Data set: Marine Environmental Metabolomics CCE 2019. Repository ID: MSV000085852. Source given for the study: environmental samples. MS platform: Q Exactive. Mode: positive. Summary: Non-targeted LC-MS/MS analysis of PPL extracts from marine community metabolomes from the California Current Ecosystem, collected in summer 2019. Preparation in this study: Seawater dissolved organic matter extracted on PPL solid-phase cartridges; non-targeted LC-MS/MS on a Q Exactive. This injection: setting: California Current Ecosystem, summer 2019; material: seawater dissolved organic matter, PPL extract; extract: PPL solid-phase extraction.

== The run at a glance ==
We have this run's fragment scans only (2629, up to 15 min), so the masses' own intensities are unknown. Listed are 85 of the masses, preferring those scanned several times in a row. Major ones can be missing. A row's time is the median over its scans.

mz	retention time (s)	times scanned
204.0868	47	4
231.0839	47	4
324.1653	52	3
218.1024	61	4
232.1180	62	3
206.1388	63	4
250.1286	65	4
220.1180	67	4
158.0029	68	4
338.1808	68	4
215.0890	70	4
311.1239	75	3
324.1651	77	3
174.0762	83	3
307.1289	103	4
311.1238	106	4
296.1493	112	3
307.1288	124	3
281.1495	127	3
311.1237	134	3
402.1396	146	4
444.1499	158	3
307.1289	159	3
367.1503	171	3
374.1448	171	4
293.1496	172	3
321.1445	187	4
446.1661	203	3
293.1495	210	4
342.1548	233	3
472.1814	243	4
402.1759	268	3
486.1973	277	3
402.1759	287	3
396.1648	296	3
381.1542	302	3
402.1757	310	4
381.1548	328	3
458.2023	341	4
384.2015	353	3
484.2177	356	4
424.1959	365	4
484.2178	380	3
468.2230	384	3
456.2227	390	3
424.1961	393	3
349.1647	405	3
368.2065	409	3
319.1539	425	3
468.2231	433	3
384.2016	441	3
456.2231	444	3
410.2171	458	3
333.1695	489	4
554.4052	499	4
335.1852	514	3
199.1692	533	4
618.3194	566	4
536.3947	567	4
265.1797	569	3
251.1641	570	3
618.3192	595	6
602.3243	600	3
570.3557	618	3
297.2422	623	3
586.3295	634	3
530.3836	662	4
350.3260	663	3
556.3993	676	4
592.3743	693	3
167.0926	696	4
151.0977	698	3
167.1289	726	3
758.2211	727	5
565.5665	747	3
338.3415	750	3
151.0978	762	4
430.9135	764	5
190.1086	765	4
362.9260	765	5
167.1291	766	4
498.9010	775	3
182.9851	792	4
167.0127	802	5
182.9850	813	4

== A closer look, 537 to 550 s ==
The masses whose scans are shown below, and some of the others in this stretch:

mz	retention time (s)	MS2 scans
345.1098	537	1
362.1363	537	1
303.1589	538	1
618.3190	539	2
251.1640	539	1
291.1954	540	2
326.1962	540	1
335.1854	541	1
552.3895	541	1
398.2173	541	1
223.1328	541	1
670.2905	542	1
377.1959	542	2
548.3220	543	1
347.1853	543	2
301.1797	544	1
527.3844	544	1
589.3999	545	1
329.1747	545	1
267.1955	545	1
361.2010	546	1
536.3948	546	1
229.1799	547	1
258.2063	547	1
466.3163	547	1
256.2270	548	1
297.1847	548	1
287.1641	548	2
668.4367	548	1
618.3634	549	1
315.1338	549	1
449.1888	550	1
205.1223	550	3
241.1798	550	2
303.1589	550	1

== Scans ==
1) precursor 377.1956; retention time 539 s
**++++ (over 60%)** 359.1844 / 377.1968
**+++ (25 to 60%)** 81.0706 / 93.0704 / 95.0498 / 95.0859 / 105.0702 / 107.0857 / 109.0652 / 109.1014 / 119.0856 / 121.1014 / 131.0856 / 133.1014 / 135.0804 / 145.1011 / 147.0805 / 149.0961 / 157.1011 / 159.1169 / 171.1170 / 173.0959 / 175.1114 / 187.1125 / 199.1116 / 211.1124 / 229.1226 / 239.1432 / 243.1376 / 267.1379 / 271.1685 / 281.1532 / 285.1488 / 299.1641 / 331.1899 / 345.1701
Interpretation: Ion C21H29O6+, likely [M+H]+ of C21H28O6; structure open. Confidence 0.88.
Annotated peaks: 377.1968 C21H29O6+ precursor | 345.1701 C20H25O5+ (loss of CH4O) | 299.1641 C19H23O3+ (loss of C2H6O3) | 285.1488 C18H21O3+ (loss of C3H8O3) | 267.1379 C18H19O2+ | 239.1432 C17H19O+ | 229.1226 C15H17O2+ | 211.1124 C15H15O+ | 199.1116 C14H15O+ | 187.1125 C13H15O+ | 175.1114 C12H15O+ | 173.0959 C12H13O+ | 171.1170 C13H15+ | 159.1169 C12H15+ | 149.0961 C10H13O+ | 147.0805 C10H11O+ | 135.0804 C9H11O+ | 131.0856 C10H11+ | 119.0856 C9H11+ | 109.1014 C8H13+ | 109.0652 C7H9O+ | 107.0857 C8H11+ | 105.0702 C8H9+ | 95.0859 C7H11+ | 95.0498 C6H7O+ | 93.0704 C7H9+ | 81.0706 C6H9+

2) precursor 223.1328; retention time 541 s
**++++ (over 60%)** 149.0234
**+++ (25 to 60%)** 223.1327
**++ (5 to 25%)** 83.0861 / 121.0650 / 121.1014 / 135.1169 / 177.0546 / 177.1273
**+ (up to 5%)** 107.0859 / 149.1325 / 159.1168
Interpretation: Ion C13H19O3+, likely [M+H]+ of C13H18O3; structure open. Much of the strong signal is not assigned to this ion.

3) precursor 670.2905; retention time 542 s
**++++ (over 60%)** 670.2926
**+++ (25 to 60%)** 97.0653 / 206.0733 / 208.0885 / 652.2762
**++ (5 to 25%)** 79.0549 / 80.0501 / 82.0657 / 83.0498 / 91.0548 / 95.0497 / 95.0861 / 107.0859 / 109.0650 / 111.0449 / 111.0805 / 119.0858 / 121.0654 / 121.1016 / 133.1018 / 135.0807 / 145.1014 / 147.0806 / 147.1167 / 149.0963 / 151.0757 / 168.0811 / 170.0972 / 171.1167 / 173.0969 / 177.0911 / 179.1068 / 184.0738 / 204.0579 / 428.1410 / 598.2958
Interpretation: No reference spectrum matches. No formula scored well. Fragments with one fitting formula: 170.0972 C12H12N+, 149.0963 C10H13O+, 135.0807 C9H11O+, 121.0654 C8H9O+, 119.0858 C9H11+, 111.0805 C7H11O+, 111.0449 C6H7O2+, 109.0650 C7H9O+, 107.0859 C8H11+, 97.0653 C6H9O+, 95.0861 C7H11+, 95.0497 C6H7O+, 91.0548 C7H7+, 83.0498 C5H7O+, 82.0657 C5H8N+, 80.0501 C5H6N+, 79.0549 C6H7+.

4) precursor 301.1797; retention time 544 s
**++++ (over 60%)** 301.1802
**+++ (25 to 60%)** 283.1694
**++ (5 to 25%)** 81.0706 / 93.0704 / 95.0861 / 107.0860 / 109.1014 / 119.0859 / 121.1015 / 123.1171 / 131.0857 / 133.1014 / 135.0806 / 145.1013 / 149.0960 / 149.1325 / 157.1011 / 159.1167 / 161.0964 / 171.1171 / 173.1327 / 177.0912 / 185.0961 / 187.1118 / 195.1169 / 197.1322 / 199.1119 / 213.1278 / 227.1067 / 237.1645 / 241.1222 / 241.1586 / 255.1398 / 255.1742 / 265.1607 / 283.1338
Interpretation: The ion is C19H25O3+. Confidence 1.00.
Annotated peaks: 301.1802 C19H25O3+ precursor | 283.1694 C19H23O2+ (loss of H2O) | 255.1398 C17H19O2+ (loss of C2H6O) | 241.1586 C17H21O+ (loss of C2H4O2) | 241.1222 C16H17O2+ (loss of C3H8O) | 237.1645 C18H21+ (loss of CH2O2 + H2O) | 227.1067 C15H15O2+ (loss of C4H10O) | 213.1278 C15H17O+ (loss of C4H8O2) | 199.1119 C14H15O+ | 197.1322 C15H17+ | 195.1169 C15H15+ | 187.1118 C13H15O+ | 185.0961 C13H13O+ | 177.0912 C11H13O2+ | 173.1327 C13H17+ | 171.1171 C13H15+ | 161.0964 C11H13O+ | 159.1167 C12H15+ | 149.1325 C11H17+ | 149.0960 C10H13O+ | 135.0806 C9H11O+ | 131.0857 C10H11+ | 123.1171 C9H15+ | 119.0859 C9H11+ | 109.1014 C8H13+ | 107.0860 C8H11+ | 95.0861 C7H11+ | 93.0704 C7H9+ | 81.0706 C6H9+

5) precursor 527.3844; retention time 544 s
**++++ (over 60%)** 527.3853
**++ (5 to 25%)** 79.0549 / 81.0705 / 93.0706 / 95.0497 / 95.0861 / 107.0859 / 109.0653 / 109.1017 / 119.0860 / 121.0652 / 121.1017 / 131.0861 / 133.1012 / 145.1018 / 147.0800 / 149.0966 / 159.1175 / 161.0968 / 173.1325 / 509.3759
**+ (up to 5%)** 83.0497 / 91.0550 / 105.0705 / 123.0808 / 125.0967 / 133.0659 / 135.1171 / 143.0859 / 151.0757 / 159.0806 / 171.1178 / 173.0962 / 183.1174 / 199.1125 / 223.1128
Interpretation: Ion formula probably C32H51N2O4+. Confidence 0.82.
Annotated peaks: 527.3853 C32H51N2O4+ precursor | 509.3759 C32H49N2O3+ (loss of H2O) | 223.1128 C16H15O+ | 199.1125 C14H15O+ | 183.1174 C14H15+ | 173.1325 C13H17+ | 173.0962 C12H13O+ | 171.1178 C13H15+ | 161.0968 C11H13O+ | 159.1175 C12H15+ | 159.0806 C11H11O+ | 151.0757 C9H11O2+ | 149.0966 C10H13O+ | 147.0800 C10H11O+ | 143.0859 C11H11+ | 135.1171 C10H15+ | 133.0659 C9H9O+ | 131.0861 C10H11+ | 125.0967 C8H13O+ | 123.0808 C8H11O+ | 121.0652 C8H9O+ | 119.0860 C9H11+ | 109.1017 C8H13+ | 109.0653 C7H9O+ | 107.0859 C8H11+ | 105.0705 C8H9+ | 95.0861 C7H11+ | 95.0497 C6H7O+ | 93.0706 C7H9+ | 91.0550 C7H7+ | 83.0497 C5H7O+ | 81.0705 C6H9+ | 79.0549 C6H7+

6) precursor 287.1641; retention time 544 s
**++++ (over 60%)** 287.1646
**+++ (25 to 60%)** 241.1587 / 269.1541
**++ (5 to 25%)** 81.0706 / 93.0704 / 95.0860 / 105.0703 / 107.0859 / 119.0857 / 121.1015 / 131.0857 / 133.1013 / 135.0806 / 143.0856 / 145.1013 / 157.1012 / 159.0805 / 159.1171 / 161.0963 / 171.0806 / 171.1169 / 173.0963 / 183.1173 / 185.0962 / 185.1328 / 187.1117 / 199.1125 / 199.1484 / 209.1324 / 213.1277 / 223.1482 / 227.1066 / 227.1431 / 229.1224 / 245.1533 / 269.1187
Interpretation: The ion is C18H23O3+. Confidence 1.00.
Annotated peaks: 287.1646 C18H23O3+ precursor | 269.1541 C18H21O2+ (loss of H2O) | 241.1587 C17H21O+ (loss of CH2O2) | 229.1224 C15H17O2+ (loss of C3H6O) | 227.1431 C16H19O+ (loss of C2H4O2) | 227.1066 C15H15O2+ (loss of C3H8O) | 223.1482 C17H19+ (loss of CH2O2 + H2O) | 213.1277 C15H17O+ (loss of C3H6O2) | 209.1324 C16H17+ (loss of C2H6O3) | 199.1484 C15H19+ (loss of C3H4O3) | 199.1125 C14H15O+ (loss of C4H8O2) | 187.1117 C13H15O+ | 185.1328 C14H17+ | 185.0962 C13H13O+ | 183.1173 C14H15+ | 173.0963 C12H13O+ | 171.1169 C13H15+ | 171.0806 C12H11O+ | 161.0963 C11H13O+ | 159.1171 C12H15+ | 159.0805 C11H11O+ | 143.0856 C11H11+ | 135.0806 C9H11O+ | 131.0857 C10H11+ | 119.0857 C9H11+ | 107.0859 C8H11+ | 105.0703 C8H9+ | 95.0860 C7H11+ | 93.0704 C7H9+ | 81.0706 C6H9+

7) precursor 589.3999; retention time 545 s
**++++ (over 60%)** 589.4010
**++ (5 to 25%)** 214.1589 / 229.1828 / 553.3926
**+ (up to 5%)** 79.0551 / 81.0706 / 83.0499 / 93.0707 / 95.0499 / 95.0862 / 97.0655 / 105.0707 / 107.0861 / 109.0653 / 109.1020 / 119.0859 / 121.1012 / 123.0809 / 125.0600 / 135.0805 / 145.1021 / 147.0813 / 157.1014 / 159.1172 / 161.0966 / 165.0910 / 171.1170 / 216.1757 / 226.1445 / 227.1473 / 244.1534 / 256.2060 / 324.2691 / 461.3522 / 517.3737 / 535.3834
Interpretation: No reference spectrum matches. No formula scored well. Fragments with one fitting formula: 171.1170 C13H15+, 159.1172 C12H15+, 135.0805 C9H11O+, 125.0600 C7H9O2+, 123.0809 C8H11O+, 119.0859 C9H11+, 109.1020 C8H13+, 109.0653 C7H9O+, 107.0861 C8H11+, 105.0707 C8H9+, 97.0655 C6H9O+, 95.0862 C7H11+, 95.0499 C6H7O+, 93.0707 C7H9+, 83.0499 C5H7O+, 81.0706 C6H9+.

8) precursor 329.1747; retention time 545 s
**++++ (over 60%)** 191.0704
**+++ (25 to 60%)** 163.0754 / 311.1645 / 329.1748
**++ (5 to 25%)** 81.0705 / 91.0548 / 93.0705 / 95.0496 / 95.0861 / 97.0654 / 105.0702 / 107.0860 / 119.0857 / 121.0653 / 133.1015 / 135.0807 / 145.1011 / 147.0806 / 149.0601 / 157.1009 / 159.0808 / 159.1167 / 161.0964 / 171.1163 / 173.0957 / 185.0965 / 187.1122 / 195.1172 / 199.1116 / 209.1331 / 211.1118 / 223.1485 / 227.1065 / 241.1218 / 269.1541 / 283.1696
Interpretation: The ion is C20H25O4+. Confidence 1.00.
Annotated peaks: 329.1748 C20H25O4+ precursor | 311.1645 C20H23O3+ (loss of H2O) | 283.1696 C19H23O2+ (loss of CH2O2) | 269.1541 C18H21O2+ (loss of C2H4O2) | 227.1065 C15H15O2+ | 223.1485 C17H19+ | 211.1118 C15H15O+ | 209.1331 C16H17+ | 199.1116 C14H15O+ | 195.1172 C15H15+ | 191.0704 C11H11O3+ | 187.1122 C13H15O+ | 185.0965 C13H13O+ | 173.0957 C12H13O+ | 163.0754 C10H11O2+ | 161.0964 C11H13O+ | 159.1167 C12H15+ | 159.0808 C11H11O+ | 149.0601 C9H9O2+ | 147.0806 C10H11O+ | 135.0807 C9H11O+ | 121.0653 C8H9O+ | 119.0857 C9H11+ | 107.0860 C8H11+ | 105.0702 C8H9+ | 97.0654 C6H9O+ | 95.0861 C7H11+ | 95.0496 C6H7O+ | 93.0705 C7H9+ | 91.0548 C7H7+ | 81.0705 C6H9+

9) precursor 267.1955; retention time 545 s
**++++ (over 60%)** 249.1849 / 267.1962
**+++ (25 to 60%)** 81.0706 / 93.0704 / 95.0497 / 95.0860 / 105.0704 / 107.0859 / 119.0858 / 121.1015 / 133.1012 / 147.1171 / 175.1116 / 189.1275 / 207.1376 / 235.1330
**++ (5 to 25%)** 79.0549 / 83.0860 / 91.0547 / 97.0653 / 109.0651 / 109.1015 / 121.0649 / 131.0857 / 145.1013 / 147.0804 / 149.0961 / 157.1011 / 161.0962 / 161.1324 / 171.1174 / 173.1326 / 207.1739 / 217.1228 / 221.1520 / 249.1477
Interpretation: The ion is C16H27O3+. Confidence 1.00.
Annotated peaks: 267.1962 C16H27O3+ precursor | 249.1849 C16H25O2+ (loss of H2O) | 189.1275 C13H17O+ | 173.1326 C13H17+ | 171.1174 C13H15+ | 161.1324 C12H17+ | 149.0961 C10H13O+ | 147.1171 C11H15+ | 131.0857 C10H11+ | 121.0649 C8H9O+ | 119.0858 C9H11+ | 109.1015 C8H13+ | 109.0651 C7H9O+ | 107.0859 C8H11+ | 105.0704 C8H9+ | 97.0653 C6H9O+ | 95.0860 C7H11+ | 95.0497 C6H7O+ | 93.0704 C7H9+ | 91.0547 C7H7+ | 83.0860 C6H11+ | 81.0706 C6H9+ | 79.0549 C6H7+

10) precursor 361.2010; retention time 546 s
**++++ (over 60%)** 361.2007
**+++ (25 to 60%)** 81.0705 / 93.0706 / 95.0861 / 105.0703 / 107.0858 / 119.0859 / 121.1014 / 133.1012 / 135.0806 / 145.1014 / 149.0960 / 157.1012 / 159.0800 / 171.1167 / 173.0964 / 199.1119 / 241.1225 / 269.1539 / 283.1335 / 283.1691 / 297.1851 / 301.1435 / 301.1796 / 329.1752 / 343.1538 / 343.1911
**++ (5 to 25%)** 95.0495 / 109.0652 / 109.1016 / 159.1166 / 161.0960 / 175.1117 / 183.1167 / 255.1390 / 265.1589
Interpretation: The ion is C21H29O5+. Confidence 1.00.
Annotated peaks: 361.2007 C21H29O5+ precursor | 343.1911 C21H27O4+ (loss of H2O) | 329.1752 C20H25O4+ (loss of CH4O) | 301.1435 C18H21O4+ (loss of C3H8O) | 297.1851 C20H25O2+ (loss of CH2O2 + H2O) | 283.1335 C18H19O3+ | 269.1539 C18H21O2+ (loss of C3H8O3) | 265.1589 C19H21O+ | 255.1390 C17H19O2+ | 241.1225 C16H17O2+ | 199.1119 C14H15O+ | 183.1167 C14H15+ | 175.1117 C12H15O+ | 173.0964 C12H13O+ | 171.1167 C13H15+ | 161.0960 C11H13O+ | 159.1166 C12H15+ | 159.0800 C11H11O+ | 149.0960 C10H13O+ | 135.0806 C9H11O+ | 119.0859 C9H11+ | 109.1016 C8H13+ | 109.0652 C7H9O+ | 107.0858 C8H11+ | 105.0703 C8H9+ | 95.0861 C7H11+ | 95.0495 C6H7O+ | 93.0706 C7H9+ | 81.0705 C6H9+

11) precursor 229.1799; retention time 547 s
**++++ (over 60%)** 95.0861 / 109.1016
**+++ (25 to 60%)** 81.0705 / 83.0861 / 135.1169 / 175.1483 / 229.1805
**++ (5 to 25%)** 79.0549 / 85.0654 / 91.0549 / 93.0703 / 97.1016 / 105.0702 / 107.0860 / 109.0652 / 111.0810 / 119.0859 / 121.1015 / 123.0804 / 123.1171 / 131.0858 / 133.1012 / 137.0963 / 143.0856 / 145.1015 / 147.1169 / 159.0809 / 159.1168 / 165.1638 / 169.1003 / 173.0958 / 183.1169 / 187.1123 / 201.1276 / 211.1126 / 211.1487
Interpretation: The ion is C13H25O3+. Confidence 1.00.
Annotated peaks: 229.1805 C13H25O3+ precursor | 175.1483 C13H19+ (loss of 3 H2O) | 165.1638 C12H21+ (loss of CH2O2 + H2O) | 159.1168 C12H15+ | 147.1169 C11H15+ | 135.1169 C10H15+ | 131.0858 C10H11+ | 123.1171 C9H15+ | 123.0804 C8H11O+ | 119.0859 C9H11+ | 111.0810 C7H11O+ | 109.1016 C8H13+ | 109.0652 C7H9O+ | 107.0860 C8H11+ | 105.0702 C8H9+ | 97.1016 C7H13+ | 95.0861 C7H11+ | 93.0703 C7H9+ | 91.0549 C7H7+ | 85.0654 C5H9O+ | 83.0861 C6H11+ | 81.0705 C6H9+ | 79.0549 C6H7+

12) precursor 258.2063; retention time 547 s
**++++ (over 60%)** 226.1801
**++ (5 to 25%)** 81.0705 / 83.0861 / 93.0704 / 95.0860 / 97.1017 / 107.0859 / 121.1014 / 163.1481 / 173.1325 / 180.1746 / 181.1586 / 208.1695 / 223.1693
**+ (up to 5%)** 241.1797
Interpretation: Ion C14H28NO3+, likely [M+H]+ of C14H27NO3; structure open. Confidence 0.99. Class: Fatty Acyls.
Annotated peaks: 241.1797 C14H25O3+ (loss of NH3) | 226.1801 C13H24NO2+ (loss of CH4O) | 223.1693 C14H23O2+ (loss of H2O + NH3) | 208.1695 C13H22NO+ | 181.1586 C12H21O+ (loss of C2H7NO2) | 180.1746 C12H22N+ (loss of C2H6O3) | 173.1325 C13H17+ | 163.1481 C12H19+ | 107.0859 C8H11+ | 97.1017 C7H13+ | 95.0860 C7H11+ | 93.0704 C7H9+ | 83.0861 C6H11+ | 81.0705 C6H9+
Structure candidates for C14H27NO3 [M+H]+, most likely first: COC(=O)CCCCCCCCCCCC(N)=O (in silico), p=9% | 14-amino-14-oxotetradecanoic acid, NC(=O)CCCCCCCCCCCCC(=O)O (in silico), p=3% | other, p=88%

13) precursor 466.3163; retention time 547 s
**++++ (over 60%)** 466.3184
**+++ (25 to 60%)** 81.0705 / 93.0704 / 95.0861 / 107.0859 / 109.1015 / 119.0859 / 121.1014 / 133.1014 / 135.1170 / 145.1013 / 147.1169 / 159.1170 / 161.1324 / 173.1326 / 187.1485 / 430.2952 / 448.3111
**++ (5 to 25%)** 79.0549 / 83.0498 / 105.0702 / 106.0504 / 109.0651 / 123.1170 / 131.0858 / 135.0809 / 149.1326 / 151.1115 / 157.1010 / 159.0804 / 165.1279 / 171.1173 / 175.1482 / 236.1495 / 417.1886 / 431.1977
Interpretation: Ion C26H44NO6+, likely [M+H]+ of C26H43NO6; structure open. Confidence 0.83.
Annotated peaks: 466.3184 C26H44NO6+ precursor | 430.2952 C26H40NO4+ (loss of 2 H2O) | 236.1495 C10H22NO5+ | 187.1485 C14H19+ | 175.1482 C13H19+ | 173.1326 C13H17+ | 171.1173 C13H15+ | 165.1279 C11H17O+ | 161.1324 C12H17+ | 159.1170 C12H15+ | 159.0804 C11H11O+ | 151.1115 C10H15O+ | 149.1326 C11H17+ | 147.1169 C11H15+ | 135.1170 C10H15+ | 135.0809 C9H11O+ | 131.0858 C10H11+ | 123.1170 C9H15+ | 119.0859 C9H11+ | 109.1015 C8H13+ | 109.0651 C7H9O+ | 107.0859 C8H11+ | 106.0504 C3H8NO3+ | 105.0702 C8H9+ | 95.0861 C7H11+ | 93.0704 C7H9+ | 83.0498 C5H7O+ | 81.0705 C6H9+ | 79.0549 C6H7+

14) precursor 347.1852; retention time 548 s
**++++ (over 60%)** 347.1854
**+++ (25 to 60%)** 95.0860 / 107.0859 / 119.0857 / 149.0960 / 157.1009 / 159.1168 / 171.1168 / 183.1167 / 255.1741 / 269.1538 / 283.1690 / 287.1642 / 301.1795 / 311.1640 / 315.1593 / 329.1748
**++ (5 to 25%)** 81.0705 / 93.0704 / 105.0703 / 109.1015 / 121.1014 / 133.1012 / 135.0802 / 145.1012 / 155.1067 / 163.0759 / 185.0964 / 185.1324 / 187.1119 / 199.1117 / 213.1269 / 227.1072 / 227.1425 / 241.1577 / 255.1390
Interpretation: Ion C20H27O5+, likely [M+H]+ of C20H26O5; structure open. Confidence 0.86.
Annotated peaks: 347.1854 C20H27O5+ precursor | 329.1748 C20H25O4+ (loss of H2O) | 315.1593 C19H23O4+ (loss of CH4O) | 287.1642 C18H23O3+ (loss of C2H4O2) | 269.1538 C18H21O2+ (loss of C2H6O3) | 255.1390 C17H19O2+ (loss of C3H8O3) | 227.1072 C15H15O2+ | 199.1117 C14H15O+ | 187.1119 C13H15O+ | 185.1324 C14H17+ | 185.0964 C13H13O+ | 183.1167 C14H15+ | 171.1168 C13H15+ | 163.0759 C10H11O2+ | 159.1168 C12H15+ | 155.1067 C9H15O2+ | 149.0960 C10H13O+ | 135.0802 C9H11O+ | 119.0857 C9H11+ | 109.1015 C8H13+ | 107.0859 C8H11+ | 105.0703 C8H9+ | 95.0860 C7H11+ | 93.0704 C7H9+ | 81.0705 C6H9+

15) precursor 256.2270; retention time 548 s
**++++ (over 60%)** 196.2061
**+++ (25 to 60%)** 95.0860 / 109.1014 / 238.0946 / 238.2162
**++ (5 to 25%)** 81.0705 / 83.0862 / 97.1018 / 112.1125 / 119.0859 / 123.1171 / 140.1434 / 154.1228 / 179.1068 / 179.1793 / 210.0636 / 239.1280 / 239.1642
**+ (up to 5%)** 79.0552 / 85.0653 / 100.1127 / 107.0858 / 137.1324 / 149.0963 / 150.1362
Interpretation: Ion C15H30NO2+, likely [M+H]+ of C15H29NO2; structure open. Confidence 0.90.
Annotated peaks: 196.2061 C13H26N+ (loss of C2H4O2) | 179.1793 C13H23+ (loss of C2H7NO2) | 154.1228 C9H16NO+ | 140.1434 C9H18N+ | 137.1324 C10H17+ | 123.1171 C9H15+ | 119.0859 C9H11+ | 112.1125 C7H14N+ | 109.1014 C8H13+ | 107.0858 C8H11+ | 100.1127 C6H14N+ | 97.1018 C7H13+ | 95.0860 C7H11+ | 85.0653 C5H9O+ | 83.0862 C6H11+ | 81.0705 C6H9+ | 79.0552 C6H7+

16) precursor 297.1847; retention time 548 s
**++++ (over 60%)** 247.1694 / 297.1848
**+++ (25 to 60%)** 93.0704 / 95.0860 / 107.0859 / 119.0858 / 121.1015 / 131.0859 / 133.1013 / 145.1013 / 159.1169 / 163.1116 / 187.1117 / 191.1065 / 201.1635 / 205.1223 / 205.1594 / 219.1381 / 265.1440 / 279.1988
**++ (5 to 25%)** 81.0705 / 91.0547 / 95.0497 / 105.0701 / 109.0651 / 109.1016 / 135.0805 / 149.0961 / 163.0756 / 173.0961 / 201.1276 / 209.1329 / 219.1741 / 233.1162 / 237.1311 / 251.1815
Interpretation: The ion is C20H25O2+. Confidence 1.00.
Annotated peaks: 297.1848 C20H25O2+ precursor | 247.1694 C16H23O2+ (loss of C4H2) | 219.1381 C14H19O2+ (loss of C6H6) | 209.1329 C16H17+ (loss of C4H8O2) | 205.1594 C14H21O+ (loss of C6H4O) | 205.1223 C13H17O2+ (loss of C7H8) | 201.1635 C15H21+ (loss of C5H4O2) | 201.1276 C14H17O+ (loss of C6H8O) | 191.1065 C12H15O2+ | 187.1117 C13H15O+ | 173.0961 C12H13O+ | 163.1116 C11H15O+ | 163.0756 C10H11O2+ | 159.1169 C12H15+ | 149.0961 C10H13O+ | 135.0805 C9H11O+ | 131.0859 C10H11+ | 119.0858 C9H11+ | 109.1016 C8H13+ | 109.0651 C7H9O+ | 107.0859 C8H11+ | 105.0701 C8H9+ | 95.0860 C7H11+ | 95.0497 C6H7O+ | 93.0704 C7H9+ | 91.0547 C7H7+ | 81.0705 C6H9+

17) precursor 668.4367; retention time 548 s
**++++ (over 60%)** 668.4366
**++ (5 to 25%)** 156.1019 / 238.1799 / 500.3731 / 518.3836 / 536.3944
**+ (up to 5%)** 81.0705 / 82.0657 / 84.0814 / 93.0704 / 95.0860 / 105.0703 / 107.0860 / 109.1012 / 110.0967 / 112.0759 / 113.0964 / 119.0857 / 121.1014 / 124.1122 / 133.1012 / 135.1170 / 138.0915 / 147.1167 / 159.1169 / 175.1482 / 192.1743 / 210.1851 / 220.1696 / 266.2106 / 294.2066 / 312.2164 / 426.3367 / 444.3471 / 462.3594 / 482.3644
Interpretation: Ion formula probably C36H62NO10+. Confidence 0.75.
Annotated peaks: 668.4366 C36H62NO10+ precursor | 462.3594 C28H48NO4+ | 444.3471 C28H46NO3+ | 426.3367 C28H44NO2+ | 294.2066 C17H28NO3+ | 220.1696 C14H22NO+ | 210.1851 C13H24NO+ | 175.1482 C13H19+ | 159.1169 C12H15+ | 156.1019 C8H14NO2+ | 147.1167 C11H15+ | 138.0915 C8H12NO+ | 135.1170 C10H15+ | 124.1122 C8H14N+ | 119.0857 C9H11+ | 113.0964 C7H13O+ | 112.0759 C6H10NO+ | 110.0967 C7H12N+ | 109.1012 C8H13+ | 107.0860 C8H11+ | 105.0703 C8H9+ | 95.0860 C7H11+ | 93.0704 C7H9+ | 84.0814 C5H10N+ | 82.0657 C5H8N+ | 81.0705 C6H9+

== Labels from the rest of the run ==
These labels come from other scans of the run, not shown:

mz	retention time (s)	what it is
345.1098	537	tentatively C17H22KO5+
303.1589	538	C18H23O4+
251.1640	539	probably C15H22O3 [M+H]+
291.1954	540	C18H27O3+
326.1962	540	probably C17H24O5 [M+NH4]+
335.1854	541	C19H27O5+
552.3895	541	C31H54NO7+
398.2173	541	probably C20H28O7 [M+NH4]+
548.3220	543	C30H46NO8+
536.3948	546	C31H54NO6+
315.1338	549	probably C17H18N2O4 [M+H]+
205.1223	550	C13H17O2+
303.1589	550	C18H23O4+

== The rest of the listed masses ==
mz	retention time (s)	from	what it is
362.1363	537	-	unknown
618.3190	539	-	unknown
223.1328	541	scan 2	probably C13H18O3 [M+H]+ (the spectrum may be mixed)
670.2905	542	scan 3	unknown
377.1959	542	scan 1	probably C21H28O6 [M+H]+
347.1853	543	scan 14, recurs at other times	probably C20H26O5 [M+H]+ (perhaps background, or a peak's tail)
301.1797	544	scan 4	C19H25O3+
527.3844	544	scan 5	tentatively C32H51N2O4+
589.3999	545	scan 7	unknown
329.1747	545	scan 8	C20H25O4+
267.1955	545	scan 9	C16H27O3+
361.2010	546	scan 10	C21H29O5+
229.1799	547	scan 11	C13H25O3+
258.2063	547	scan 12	probably C14H27NO3 [M+H]+
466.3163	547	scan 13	probably C26H43NO6 [M+H]+
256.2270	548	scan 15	probably C15H29NO2 [M+H]+
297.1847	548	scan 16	C20H25O2+
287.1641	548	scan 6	C18H23O3+
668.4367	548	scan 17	tentatively C36H62NO10+
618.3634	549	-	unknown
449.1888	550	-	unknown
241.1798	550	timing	probably [M+H-NH3]+ of the molecule that gives 258.2063 (C14H27NO3)

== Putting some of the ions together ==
- At 547 s, 2 masses probably come from one molecule, C14H27NO3: 258.2063 [M+H]+ and 241.1798 [M+H-NH3]+.